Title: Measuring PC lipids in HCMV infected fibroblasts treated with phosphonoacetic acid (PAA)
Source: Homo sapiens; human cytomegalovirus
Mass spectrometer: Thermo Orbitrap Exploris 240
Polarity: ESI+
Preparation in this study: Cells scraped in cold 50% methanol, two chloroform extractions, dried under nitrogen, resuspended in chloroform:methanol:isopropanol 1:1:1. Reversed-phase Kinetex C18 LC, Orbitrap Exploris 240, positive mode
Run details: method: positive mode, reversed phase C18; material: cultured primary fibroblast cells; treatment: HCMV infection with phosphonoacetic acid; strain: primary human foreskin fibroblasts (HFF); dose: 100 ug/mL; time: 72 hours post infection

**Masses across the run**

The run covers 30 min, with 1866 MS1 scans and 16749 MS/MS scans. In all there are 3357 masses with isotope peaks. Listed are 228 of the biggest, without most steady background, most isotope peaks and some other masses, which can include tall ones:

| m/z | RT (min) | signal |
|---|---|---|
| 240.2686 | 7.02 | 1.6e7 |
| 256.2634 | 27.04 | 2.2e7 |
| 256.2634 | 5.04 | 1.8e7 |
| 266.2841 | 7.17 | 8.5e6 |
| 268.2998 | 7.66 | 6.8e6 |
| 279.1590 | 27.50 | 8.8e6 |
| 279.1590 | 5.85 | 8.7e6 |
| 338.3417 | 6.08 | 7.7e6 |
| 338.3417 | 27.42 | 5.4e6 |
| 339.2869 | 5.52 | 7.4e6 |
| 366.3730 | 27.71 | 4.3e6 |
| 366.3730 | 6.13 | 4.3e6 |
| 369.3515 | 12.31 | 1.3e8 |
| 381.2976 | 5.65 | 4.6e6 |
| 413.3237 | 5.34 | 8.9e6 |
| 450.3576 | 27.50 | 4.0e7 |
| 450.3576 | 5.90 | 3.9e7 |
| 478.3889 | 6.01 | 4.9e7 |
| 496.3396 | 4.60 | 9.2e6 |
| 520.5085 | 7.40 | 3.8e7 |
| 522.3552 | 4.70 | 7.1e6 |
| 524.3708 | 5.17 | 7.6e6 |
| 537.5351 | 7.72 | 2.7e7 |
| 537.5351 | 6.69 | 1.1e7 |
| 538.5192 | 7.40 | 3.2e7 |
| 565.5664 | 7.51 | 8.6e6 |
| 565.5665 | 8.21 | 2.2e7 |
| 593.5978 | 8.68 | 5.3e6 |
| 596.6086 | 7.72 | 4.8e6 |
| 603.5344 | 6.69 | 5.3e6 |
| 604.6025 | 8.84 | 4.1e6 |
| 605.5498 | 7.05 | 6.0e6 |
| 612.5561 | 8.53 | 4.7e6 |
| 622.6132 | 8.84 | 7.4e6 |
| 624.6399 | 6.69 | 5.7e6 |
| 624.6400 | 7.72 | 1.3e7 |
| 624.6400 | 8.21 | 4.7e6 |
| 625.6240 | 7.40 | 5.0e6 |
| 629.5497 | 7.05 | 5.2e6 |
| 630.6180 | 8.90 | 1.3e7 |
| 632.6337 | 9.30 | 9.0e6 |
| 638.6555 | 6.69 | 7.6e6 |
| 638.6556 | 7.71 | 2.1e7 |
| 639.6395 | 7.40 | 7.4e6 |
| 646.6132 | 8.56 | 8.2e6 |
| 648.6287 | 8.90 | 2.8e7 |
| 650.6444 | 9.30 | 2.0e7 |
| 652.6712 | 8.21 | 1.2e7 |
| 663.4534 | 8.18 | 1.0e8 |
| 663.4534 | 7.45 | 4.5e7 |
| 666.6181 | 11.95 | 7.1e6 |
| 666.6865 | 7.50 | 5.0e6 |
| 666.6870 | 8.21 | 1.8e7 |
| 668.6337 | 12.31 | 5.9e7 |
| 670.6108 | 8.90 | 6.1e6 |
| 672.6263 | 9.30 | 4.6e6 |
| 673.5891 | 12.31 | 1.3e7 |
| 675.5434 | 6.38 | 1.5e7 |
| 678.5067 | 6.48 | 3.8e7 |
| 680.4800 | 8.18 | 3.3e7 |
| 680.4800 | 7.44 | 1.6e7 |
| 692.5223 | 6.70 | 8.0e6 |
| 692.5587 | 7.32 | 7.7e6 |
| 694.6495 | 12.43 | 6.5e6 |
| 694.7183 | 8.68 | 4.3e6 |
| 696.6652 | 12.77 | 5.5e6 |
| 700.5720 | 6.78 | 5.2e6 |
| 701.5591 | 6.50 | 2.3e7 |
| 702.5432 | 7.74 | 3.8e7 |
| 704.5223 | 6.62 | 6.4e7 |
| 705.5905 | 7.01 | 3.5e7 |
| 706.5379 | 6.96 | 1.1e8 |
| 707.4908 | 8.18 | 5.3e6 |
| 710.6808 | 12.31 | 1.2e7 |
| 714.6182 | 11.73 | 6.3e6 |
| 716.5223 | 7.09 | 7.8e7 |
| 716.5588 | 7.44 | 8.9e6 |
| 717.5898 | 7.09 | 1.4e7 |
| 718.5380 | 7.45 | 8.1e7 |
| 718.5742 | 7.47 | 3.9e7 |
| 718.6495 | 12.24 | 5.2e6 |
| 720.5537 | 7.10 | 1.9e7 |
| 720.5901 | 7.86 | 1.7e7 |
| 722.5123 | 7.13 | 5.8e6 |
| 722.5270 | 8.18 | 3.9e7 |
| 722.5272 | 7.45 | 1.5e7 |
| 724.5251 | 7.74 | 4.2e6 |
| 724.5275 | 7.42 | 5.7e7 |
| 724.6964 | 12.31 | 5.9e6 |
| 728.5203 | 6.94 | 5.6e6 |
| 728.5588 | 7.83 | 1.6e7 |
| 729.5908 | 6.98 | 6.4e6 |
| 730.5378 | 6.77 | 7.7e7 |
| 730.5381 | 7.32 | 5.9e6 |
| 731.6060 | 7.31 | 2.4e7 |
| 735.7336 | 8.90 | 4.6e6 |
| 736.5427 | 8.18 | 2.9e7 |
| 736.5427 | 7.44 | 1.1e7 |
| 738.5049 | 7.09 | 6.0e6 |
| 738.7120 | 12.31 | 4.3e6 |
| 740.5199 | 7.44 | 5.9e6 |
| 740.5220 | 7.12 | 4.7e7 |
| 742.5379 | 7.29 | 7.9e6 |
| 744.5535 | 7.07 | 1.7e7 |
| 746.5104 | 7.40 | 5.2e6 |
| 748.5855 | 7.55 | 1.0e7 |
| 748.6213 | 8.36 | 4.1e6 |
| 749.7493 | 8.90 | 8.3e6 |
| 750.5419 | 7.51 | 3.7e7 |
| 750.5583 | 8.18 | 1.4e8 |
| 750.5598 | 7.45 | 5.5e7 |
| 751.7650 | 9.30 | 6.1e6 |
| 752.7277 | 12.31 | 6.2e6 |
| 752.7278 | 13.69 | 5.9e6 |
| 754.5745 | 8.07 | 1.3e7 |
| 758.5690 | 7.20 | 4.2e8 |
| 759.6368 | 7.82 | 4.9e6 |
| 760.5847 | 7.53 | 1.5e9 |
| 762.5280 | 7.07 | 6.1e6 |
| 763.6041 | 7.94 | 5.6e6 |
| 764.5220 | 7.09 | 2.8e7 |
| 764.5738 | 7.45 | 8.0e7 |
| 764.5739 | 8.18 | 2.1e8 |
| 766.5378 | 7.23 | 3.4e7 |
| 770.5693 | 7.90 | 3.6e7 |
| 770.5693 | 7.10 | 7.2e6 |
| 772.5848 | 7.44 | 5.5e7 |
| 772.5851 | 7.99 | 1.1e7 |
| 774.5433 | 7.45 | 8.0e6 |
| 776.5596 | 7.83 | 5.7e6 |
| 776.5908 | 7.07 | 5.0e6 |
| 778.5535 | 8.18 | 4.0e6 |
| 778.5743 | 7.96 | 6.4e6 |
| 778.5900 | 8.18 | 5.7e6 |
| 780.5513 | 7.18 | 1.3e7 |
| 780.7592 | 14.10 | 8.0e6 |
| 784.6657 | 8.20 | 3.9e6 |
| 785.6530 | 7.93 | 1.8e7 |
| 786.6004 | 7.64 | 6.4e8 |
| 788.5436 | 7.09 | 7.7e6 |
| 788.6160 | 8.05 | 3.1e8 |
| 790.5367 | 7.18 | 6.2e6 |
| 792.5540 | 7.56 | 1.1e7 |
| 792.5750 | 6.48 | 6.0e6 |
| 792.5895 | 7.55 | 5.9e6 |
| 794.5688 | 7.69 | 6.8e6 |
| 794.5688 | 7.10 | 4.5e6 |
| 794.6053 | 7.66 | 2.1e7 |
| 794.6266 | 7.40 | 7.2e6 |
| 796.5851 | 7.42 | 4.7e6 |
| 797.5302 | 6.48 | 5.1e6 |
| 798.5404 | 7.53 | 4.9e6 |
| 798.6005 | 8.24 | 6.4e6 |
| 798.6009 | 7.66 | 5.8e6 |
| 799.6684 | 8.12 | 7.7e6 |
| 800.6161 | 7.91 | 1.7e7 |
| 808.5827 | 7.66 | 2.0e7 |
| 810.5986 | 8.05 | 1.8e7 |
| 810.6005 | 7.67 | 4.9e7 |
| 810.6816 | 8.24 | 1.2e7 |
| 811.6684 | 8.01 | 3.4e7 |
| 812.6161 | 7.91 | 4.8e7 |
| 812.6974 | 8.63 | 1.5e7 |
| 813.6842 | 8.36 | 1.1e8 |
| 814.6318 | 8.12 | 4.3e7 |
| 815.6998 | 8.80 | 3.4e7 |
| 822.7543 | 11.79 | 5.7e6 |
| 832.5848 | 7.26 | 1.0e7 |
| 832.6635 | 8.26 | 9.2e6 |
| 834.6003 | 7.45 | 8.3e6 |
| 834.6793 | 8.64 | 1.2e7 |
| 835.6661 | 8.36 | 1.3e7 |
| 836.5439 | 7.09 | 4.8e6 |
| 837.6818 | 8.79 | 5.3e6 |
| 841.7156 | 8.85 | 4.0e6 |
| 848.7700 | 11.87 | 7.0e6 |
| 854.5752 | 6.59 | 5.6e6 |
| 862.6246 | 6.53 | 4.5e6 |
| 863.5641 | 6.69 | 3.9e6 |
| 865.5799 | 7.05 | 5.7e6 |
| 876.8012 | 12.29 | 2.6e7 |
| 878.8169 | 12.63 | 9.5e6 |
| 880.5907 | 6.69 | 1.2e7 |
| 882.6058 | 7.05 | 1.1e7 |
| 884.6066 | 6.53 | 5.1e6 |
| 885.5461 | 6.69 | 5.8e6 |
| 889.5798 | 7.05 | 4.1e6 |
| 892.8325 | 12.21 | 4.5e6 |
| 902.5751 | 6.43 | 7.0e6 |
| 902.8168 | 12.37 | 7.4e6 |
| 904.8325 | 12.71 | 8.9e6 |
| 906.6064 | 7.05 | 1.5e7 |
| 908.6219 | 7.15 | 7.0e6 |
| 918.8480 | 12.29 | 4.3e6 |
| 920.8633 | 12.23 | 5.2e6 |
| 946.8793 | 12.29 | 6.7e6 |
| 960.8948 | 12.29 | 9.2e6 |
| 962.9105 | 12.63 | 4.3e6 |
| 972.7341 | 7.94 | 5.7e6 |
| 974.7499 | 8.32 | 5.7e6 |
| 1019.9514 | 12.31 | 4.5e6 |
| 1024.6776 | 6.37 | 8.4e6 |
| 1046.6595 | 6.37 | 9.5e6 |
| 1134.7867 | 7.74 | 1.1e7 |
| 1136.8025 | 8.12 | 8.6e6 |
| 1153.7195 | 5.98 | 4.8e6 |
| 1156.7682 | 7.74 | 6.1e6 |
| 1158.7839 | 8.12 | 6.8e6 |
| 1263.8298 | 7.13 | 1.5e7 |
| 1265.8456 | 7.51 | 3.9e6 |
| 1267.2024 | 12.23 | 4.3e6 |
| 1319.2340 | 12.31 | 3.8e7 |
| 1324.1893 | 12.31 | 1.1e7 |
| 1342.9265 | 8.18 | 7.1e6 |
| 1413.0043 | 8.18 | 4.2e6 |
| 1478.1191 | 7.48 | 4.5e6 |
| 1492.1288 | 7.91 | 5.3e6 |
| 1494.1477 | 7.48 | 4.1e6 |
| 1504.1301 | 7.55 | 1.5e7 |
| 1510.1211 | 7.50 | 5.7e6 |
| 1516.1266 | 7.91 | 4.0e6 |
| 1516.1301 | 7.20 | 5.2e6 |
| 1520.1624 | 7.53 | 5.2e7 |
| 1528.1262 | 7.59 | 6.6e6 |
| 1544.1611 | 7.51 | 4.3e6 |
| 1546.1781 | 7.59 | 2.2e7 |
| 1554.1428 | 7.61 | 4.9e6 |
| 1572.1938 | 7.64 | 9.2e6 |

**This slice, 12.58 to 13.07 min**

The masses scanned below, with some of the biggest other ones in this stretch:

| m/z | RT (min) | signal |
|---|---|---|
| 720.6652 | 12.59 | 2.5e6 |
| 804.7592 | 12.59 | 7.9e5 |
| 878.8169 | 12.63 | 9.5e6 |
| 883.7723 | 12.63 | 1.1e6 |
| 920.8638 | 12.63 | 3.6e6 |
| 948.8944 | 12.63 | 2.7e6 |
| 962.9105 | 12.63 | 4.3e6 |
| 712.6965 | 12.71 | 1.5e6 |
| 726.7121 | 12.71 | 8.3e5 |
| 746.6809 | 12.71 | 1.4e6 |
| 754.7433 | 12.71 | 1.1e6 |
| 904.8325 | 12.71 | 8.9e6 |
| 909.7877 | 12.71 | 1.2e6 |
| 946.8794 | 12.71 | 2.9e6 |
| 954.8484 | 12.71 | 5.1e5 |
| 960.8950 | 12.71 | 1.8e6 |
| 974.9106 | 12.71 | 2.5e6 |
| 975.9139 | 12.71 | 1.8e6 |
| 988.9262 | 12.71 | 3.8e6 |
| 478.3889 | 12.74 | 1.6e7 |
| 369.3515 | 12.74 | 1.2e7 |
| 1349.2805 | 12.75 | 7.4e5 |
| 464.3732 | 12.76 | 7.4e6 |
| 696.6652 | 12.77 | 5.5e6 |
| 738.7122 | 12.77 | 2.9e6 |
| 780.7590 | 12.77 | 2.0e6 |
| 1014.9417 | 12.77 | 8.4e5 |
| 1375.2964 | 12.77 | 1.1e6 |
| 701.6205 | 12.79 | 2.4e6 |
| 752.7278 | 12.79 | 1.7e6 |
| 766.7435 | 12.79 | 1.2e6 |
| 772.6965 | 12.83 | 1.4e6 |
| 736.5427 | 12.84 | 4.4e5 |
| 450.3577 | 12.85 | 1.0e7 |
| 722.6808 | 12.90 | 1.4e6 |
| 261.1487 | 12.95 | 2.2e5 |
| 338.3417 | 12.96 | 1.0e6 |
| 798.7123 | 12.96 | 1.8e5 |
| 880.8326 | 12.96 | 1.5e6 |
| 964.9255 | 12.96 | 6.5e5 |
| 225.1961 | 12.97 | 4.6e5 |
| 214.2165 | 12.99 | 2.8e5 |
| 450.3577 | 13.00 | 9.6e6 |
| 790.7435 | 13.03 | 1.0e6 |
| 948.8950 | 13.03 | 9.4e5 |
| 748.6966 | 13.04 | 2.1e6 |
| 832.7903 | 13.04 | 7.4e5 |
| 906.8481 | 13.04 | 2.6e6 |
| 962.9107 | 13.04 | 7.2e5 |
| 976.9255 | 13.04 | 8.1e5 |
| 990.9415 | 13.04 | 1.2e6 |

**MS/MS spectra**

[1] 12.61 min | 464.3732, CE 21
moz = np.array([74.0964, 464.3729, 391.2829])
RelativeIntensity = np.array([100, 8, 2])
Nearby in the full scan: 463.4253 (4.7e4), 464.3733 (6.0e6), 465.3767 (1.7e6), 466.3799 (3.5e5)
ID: Tentative composition C28H50NO4+. Estimated probability 0.78.
Peaks: 74.0964 C4H12N+ | 464.3729 precursor

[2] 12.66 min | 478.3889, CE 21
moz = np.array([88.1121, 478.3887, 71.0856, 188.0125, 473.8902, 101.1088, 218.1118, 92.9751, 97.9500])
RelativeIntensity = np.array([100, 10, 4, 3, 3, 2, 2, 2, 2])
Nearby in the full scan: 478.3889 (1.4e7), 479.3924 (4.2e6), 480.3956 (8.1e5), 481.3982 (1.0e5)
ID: Ion formula C29H52NO4+; adduct and structure open. Estimated probability 0.96.
Peaks: 88.1121 C5H14N+ | 478.3887 precursor

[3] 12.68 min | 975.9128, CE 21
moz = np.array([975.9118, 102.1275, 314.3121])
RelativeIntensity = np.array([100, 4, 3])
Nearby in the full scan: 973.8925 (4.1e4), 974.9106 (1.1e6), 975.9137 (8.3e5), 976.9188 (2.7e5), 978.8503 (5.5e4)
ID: Tentative composition C62H120NO6+. The selected precursor is its M+1 isotope peak. Estimated probability 0.81.

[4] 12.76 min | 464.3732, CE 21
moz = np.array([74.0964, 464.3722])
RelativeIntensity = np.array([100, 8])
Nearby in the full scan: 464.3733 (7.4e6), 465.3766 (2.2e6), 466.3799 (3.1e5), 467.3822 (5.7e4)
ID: Tentative composition C28H50NO4+. Estimated probability 0.71.
Peaks: 74.0964 C4H12N+ | 464.3722 precursor

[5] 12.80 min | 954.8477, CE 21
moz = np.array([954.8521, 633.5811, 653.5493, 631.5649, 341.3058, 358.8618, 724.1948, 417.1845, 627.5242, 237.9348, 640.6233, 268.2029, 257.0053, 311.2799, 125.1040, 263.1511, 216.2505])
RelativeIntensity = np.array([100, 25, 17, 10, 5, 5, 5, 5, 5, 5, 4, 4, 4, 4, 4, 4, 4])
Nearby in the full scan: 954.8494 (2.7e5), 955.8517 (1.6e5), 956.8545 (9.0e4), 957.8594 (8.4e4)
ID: C61H112NO6+; most likely C61H108O6 as [M+NH4]+. No structure assigned. Estimated probability 1.00. Class: Glycerolipids.
Peaks: 263.1511 C15H21NO3+• | 341.3058 C21H41O3+ | 631.5649 C41H75O4+ | 633.5811 C41H77O4+ | 640.6233 C40H82NO4+ | 653.5493 C43H73O4+ | 954.8521 precursor

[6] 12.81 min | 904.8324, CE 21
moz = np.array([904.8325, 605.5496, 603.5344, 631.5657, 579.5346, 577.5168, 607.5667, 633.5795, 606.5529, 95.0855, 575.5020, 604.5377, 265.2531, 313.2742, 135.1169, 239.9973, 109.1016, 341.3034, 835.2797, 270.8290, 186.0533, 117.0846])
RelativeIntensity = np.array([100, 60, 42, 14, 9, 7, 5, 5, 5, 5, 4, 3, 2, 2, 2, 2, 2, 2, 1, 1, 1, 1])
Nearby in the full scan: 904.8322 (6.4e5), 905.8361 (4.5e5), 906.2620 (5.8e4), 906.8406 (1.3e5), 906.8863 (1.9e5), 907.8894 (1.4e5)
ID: [M+NH4]+ of TG 54:2, C57H106O6 (rule-based lipid annotation).
Peaks: 95.0855 C7H11+ | 575.5020 C37H67O4+ | 579.5346 C37H71O4+ | 603.5344 C39H71O4+ | 605.5496 C39H73O4+ | 607.5667 C39H75O4+ | 631.5657 C41H75O4+ | 904.8325 precursor

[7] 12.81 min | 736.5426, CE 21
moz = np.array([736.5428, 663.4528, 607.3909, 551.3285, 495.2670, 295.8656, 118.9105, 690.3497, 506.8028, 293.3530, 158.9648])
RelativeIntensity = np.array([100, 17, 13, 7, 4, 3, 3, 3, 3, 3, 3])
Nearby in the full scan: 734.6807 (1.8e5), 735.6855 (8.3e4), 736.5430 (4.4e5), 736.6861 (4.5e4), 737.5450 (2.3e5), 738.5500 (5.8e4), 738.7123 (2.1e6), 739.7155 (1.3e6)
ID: Tentative formulas, best first: C46H75NO4P+, score 0.25.

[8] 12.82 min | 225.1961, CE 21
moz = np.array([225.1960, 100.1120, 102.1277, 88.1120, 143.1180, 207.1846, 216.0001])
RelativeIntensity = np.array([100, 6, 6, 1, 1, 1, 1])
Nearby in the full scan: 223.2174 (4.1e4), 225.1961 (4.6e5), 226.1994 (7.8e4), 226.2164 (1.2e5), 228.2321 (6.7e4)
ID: Best structure, with high confidence: Dicyclohexylurea, O=C(NC1CCCCC1)NC1CCCCC1 (C13H24N2O, [M+H]+). Estimated probability 0.92. Class: Organic carbonic acids and derivatives.
Peaks: 88.1120 C5H14N+ | 100.1120 C6H14N+ from *NC1CCCCC1 | 102.1277 C6H16N+ | 143.1180 C7H15N2O+ from *NC(=O)NC1CCCCC1 | 207.1846 C13H23N2+ (loss of H2O) | 225.1960 precursor
Ranked candidates for C13H24N2O [M+H]+: Dicyclohexylurea, O=C(NC1CCCCC1)NC1CCCCC1, p=92% | something else, p=8%

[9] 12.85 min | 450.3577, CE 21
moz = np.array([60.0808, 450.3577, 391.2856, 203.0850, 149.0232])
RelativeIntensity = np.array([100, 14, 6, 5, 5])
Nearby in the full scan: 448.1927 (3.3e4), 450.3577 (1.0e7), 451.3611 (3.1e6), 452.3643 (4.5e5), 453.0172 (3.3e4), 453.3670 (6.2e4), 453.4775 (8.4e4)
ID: Ion formula C27H48NO4+; adduct and structure open. Estimated probability 0.97.
Peaks: 60.0808 C3H10N+ | 149.0232 C8H5O3+ | 450.3577 precursor

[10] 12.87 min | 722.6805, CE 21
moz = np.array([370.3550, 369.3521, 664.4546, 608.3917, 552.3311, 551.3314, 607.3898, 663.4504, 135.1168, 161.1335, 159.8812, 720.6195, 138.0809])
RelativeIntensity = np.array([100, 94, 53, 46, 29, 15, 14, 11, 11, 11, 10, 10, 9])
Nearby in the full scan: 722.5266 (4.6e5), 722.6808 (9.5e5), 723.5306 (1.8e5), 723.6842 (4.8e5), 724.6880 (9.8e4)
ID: CE 22:2, C49H84O2, [M+NH4]+; cholesteryl ester by its class-specific fragments.
Peaks: 135.1168 C10H15+ | 369.3521 C27H45+

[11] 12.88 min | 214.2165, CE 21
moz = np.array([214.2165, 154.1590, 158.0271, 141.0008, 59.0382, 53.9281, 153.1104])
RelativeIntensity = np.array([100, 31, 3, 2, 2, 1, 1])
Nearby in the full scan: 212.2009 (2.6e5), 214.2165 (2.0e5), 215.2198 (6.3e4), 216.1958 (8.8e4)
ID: C13H28NO+; most likely C13H27NO as [M+H]+. No structure assigned. Estimated probability 0.94.
Peaks: 154.1590 C10H20N+ (loss of C3H8O) | 214.2165 precursor

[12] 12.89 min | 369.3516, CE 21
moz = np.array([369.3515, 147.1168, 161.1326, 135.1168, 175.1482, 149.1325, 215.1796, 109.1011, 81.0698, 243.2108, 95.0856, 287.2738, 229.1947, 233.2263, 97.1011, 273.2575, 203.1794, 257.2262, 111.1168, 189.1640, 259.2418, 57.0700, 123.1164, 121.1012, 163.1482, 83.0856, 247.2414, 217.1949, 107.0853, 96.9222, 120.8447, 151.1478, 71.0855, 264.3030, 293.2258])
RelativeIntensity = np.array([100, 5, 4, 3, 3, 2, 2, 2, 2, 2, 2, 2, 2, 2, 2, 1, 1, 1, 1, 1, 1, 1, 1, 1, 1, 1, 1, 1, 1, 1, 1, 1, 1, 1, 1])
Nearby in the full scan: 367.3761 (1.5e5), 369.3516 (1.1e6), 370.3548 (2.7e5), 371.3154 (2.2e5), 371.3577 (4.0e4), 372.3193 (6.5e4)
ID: Ion formula C27H45+; adduct and structure open. Estimated probability 1.00. Class: Steroids and steroid derivatives. May be an in-source fragment.
Peaks: 57.0700 C4H9+ | 71.0855 C5H11+ | 81.0698 C6H9+ | 83.0856 C6H11+ | 95.0856 C7H11+ | 97.1011 C7H13+ | 107.0853 C8H11+ | 109.1011 C8H13+ | 111.1168 C8H15+ | 121.1012 C9H13+ | 123.1164 C9H15+ | 135.1168 C10H15+ | 147.1168 C11H15+ | 149.1325 C11H17+ | 151.1478 C11H19+ | 161.1326 C12H17+ | 163.1482 C12H19+ | 175.1482 C13H19+ | 189.1640 C14H21+ | 203.1794 C15H23+ | 215.1796 C16H23+ | 217.1949 C16H25+ | 229.1947 C17H25+ | 233.2263 C17H29+ | 243.2108 C18H27+ | 247.2414 C18H31+ | 257.2262 C19H29+ | 259.2418 C19H31+ | 273.2575 C20H33+ (loss of C7H12) | 287.2738 C21H35+ (loss of C6H10) | 369.3515 precursor

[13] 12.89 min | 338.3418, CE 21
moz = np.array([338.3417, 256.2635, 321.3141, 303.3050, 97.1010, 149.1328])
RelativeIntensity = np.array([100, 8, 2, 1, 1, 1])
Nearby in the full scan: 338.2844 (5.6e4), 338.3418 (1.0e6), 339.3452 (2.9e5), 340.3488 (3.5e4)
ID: Ion formula C22H44NO+; adduct and structure open. Estimated probability 0.99.
Peaks: 97.1010 C7H13+ | 149.1328 C11H17+ | 256.2635 C16H34NO+ (loss of C6H10) | 303.3050 C22H39+ (loss of H2O + NH3) | 321.3141 C22H41O+ (loss of NH3) | 338.3417 precursor
Ranked candidates for C22H43NO [M+H]+: N-cyclohexylhexadecanamide, CCCCCCCCCCCCCCCC(=O)NC1CCCCC1, p=8% | something else, p=92%

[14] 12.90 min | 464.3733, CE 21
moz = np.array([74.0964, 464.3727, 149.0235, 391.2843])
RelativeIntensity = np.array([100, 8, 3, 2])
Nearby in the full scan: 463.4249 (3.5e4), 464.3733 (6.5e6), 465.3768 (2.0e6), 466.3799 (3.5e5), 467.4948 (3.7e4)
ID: Tentative composition C28H50NO4+. Estimated probability 0.78.
Peaks: 74.0964 C4H12N+ | 464.3727 precursor

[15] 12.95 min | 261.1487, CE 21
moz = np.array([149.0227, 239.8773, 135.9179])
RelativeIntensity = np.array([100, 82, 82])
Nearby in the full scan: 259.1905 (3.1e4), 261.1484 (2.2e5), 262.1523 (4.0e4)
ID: Tentative composition C16H21O3+.

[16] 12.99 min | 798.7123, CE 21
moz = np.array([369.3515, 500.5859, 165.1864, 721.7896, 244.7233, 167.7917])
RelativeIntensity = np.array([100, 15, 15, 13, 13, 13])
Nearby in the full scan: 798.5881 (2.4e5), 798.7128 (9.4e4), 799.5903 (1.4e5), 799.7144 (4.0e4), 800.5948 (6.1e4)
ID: A weak lead: CE 28:6, C55H88O2, [M+NH4]+. Estimated probability 0.63. The spectrum may be mixed.
Peaks: 369.3515 C27H45+

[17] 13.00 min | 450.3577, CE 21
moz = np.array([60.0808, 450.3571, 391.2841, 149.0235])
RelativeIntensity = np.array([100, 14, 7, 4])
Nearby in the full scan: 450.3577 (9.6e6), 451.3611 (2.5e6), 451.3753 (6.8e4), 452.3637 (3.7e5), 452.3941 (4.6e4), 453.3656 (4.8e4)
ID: Ion formula C27H48NO4+; adduct and structure open. Estimated probability 0.97.
Peaks: 60.0808 C3H10N+ | 391.2841 C24H39O4+ (loss of C3H9N) | 450.3571 precursor

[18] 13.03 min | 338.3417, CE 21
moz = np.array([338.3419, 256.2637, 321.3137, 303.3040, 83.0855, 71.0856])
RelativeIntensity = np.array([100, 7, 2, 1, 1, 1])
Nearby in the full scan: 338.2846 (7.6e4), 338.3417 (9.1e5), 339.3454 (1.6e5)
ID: Ion formula C22H44NO+; adduct and structure open. Estimated probability 0.99.
Peaks: 71.0856 C5H11+ | 83.0855 C6H11+ | 256.2637 C16H34NO+ (loss of C6H10) | 303.3040 C22H39+ (loss of H2O + NH3) | 338.3419 precursor
Ranked candidates for C22H43NO [M+H]+: N-cyclohexylhexadecanamide, CCCCCCCCCCCCCCCC(=O)NC1CCCCC1, p=26% | something else, p=74%

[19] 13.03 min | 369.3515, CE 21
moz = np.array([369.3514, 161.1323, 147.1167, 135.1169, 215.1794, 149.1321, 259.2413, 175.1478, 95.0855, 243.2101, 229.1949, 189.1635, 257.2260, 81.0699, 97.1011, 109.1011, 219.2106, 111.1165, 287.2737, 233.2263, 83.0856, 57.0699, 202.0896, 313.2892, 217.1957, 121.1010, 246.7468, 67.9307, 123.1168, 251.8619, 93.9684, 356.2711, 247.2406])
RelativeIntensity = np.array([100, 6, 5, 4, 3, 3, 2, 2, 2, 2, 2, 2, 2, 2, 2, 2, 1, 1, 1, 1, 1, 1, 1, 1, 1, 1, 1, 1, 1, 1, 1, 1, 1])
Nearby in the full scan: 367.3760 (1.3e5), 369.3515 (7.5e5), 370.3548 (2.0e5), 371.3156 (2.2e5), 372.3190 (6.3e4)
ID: Ion formula C27H45+; adduct and structure open. May be an in-source fragment. Estimated probability 1.00.
Peaks: 57.0699 C4H9+ | 81.0699 C6H9+ | 83.0856 C6H11+ | 95.0855 C7H11+ | 97.1011 C7H13+ | 109.1011 C8H13+ | 111.1165 C8H15+ | 121.1010 C9H13+ | 123.1168 C9H15+ | 135.1169 C10H15+ | 147.1167 C11H15+ | 149.1321 C11H17+ | 161.1323 C12H17+ | 175.1478 C13H19+ | 189.1635 C14H21+ | 215.1794 C16H23+ | 217.1957 C16H25+ | 219.2106 C16H27+ | 229.1949 C17H25+ | 233.2263 C17H29+ | 243.2101 C18H27+ | 257.2260 C19H29+ | 259.2413 C19H31+ | 287.2737 C21H35+ (loss of C6H10) | 313.2892 C23H37+ (loss of C4H8) | 369.3514 precursor

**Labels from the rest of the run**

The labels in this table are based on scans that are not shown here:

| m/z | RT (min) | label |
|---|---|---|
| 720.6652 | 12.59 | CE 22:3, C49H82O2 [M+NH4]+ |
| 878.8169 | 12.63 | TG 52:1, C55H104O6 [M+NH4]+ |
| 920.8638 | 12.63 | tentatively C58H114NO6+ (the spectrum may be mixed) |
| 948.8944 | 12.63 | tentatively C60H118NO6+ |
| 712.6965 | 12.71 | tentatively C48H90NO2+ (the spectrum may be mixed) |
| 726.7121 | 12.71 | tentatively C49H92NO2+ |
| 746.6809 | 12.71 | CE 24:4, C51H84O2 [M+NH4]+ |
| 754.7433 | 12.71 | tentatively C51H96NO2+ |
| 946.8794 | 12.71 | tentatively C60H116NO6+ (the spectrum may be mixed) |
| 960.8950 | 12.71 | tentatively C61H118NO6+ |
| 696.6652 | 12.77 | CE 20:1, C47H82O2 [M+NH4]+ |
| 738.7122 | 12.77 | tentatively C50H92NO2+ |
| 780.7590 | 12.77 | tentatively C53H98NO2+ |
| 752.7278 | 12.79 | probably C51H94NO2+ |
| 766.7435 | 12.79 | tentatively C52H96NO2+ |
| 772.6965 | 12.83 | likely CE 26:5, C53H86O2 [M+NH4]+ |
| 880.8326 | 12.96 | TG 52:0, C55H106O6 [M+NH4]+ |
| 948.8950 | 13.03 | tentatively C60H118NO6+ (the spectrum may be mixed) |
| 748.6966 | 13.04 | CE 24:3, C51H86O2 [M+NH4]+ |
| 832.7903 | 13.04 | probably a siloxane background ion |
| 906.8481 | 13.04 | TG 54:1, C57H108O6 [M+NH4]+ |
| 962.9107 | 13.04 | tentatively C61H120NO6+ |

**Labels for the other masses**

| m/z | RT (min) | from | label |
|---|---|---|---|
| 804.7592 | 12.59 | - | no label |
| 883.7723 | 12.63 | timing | probably [M+Na]+ of the molecule that gives 878.8169 (TG 52:1) |
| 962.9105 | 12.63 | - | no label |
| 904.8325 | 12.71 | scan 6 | TG 54:2, C57H106O6 [M+NH4]+ |
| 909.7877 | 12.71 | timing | probably [M+Na]+ of the molecule that gives 904.8325 (TG 54:2) |
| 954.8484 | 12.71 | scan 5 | probably C61H108O6 [M+NH4]+ |
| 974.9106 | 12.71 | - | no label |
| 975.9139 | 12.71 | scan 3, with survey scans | probably an isotope peak of 974.9106 |
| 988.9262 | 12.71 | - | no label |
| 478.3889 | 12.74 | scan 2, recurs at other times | C29H52NO4+ (perhaps background, or a peak's tail) |
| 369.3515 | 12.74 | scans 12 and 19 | C27H45+ |
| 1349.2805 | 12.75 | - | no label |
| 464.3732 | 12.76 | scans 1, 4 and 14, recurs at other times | tentatively C28H50NO4+ (perhaps background, or a peak's tail) |
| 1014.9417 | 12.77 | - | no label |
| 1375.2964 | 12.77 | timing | probably [2M+NH4]+ of the molecule that gives 696.6652 (CE 20:1) |
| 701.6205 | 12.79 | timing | probably [M+Na]+ of the molecule that gives 696.6652 (CE 20:1) |
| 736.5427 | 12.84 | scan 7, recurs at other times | no label (perhaps background, or a peak's tail) |
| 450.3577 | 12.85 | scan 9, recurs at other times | C27H48NO4+ (perhaps background, or a peak's tail) |
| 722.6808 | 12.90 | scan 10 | CE 22:2, C49H84O2 [M+NH4]+ |
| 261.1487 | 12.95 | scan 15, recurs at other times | tentatively C16H21O3+ (perhaps background, or a peak's tail) |
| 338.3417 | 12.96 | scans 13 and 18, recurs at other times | C22H44NO+ (perhaps background, or a peak's tail) |
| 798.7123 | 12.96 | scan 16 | tentatively CE 28:6, C55H88O2 [M+NH4]+ (the spectrum may be mixed) |
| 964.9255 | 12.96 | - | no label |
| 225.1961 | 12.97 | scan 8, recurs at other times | Dicyclohexylurea, C13H24N2O [M+H]+, usually a lab contaminant (perhaps background, or a peak's tail) |
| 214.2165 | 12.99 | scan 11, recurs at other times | probably C13H27NO [M+H]+ (perhaps background, or a peak's tail) |
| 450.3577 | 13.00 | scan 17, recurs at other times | C27H48NO4+ (perhaps background, or a peak's tail) |
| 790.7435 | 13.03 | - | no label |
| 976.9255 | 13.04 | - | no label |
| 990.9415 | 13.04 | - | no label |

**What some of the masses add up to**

- At 12.63 min, 2 masses probably come from one molecule, TG 52:1 (C55H104O6): 878.8169 [M+NH4]+ and 883.7723 [M+Na]+.
- At 12.71 min, 2 masses probably come from one molecule, TG 54:2 (C57H106O6): 904.8325 [M+NH4]+ and 909.7877 [M+Na]+.
- At 12.77 min, 3 masses probably come from one molecule, CE 20:1 (C47H82O2): 696.6652 [M+NH4]+, 701.6205 [M+Na]+ and 1375.2964 [2M+NH4]+.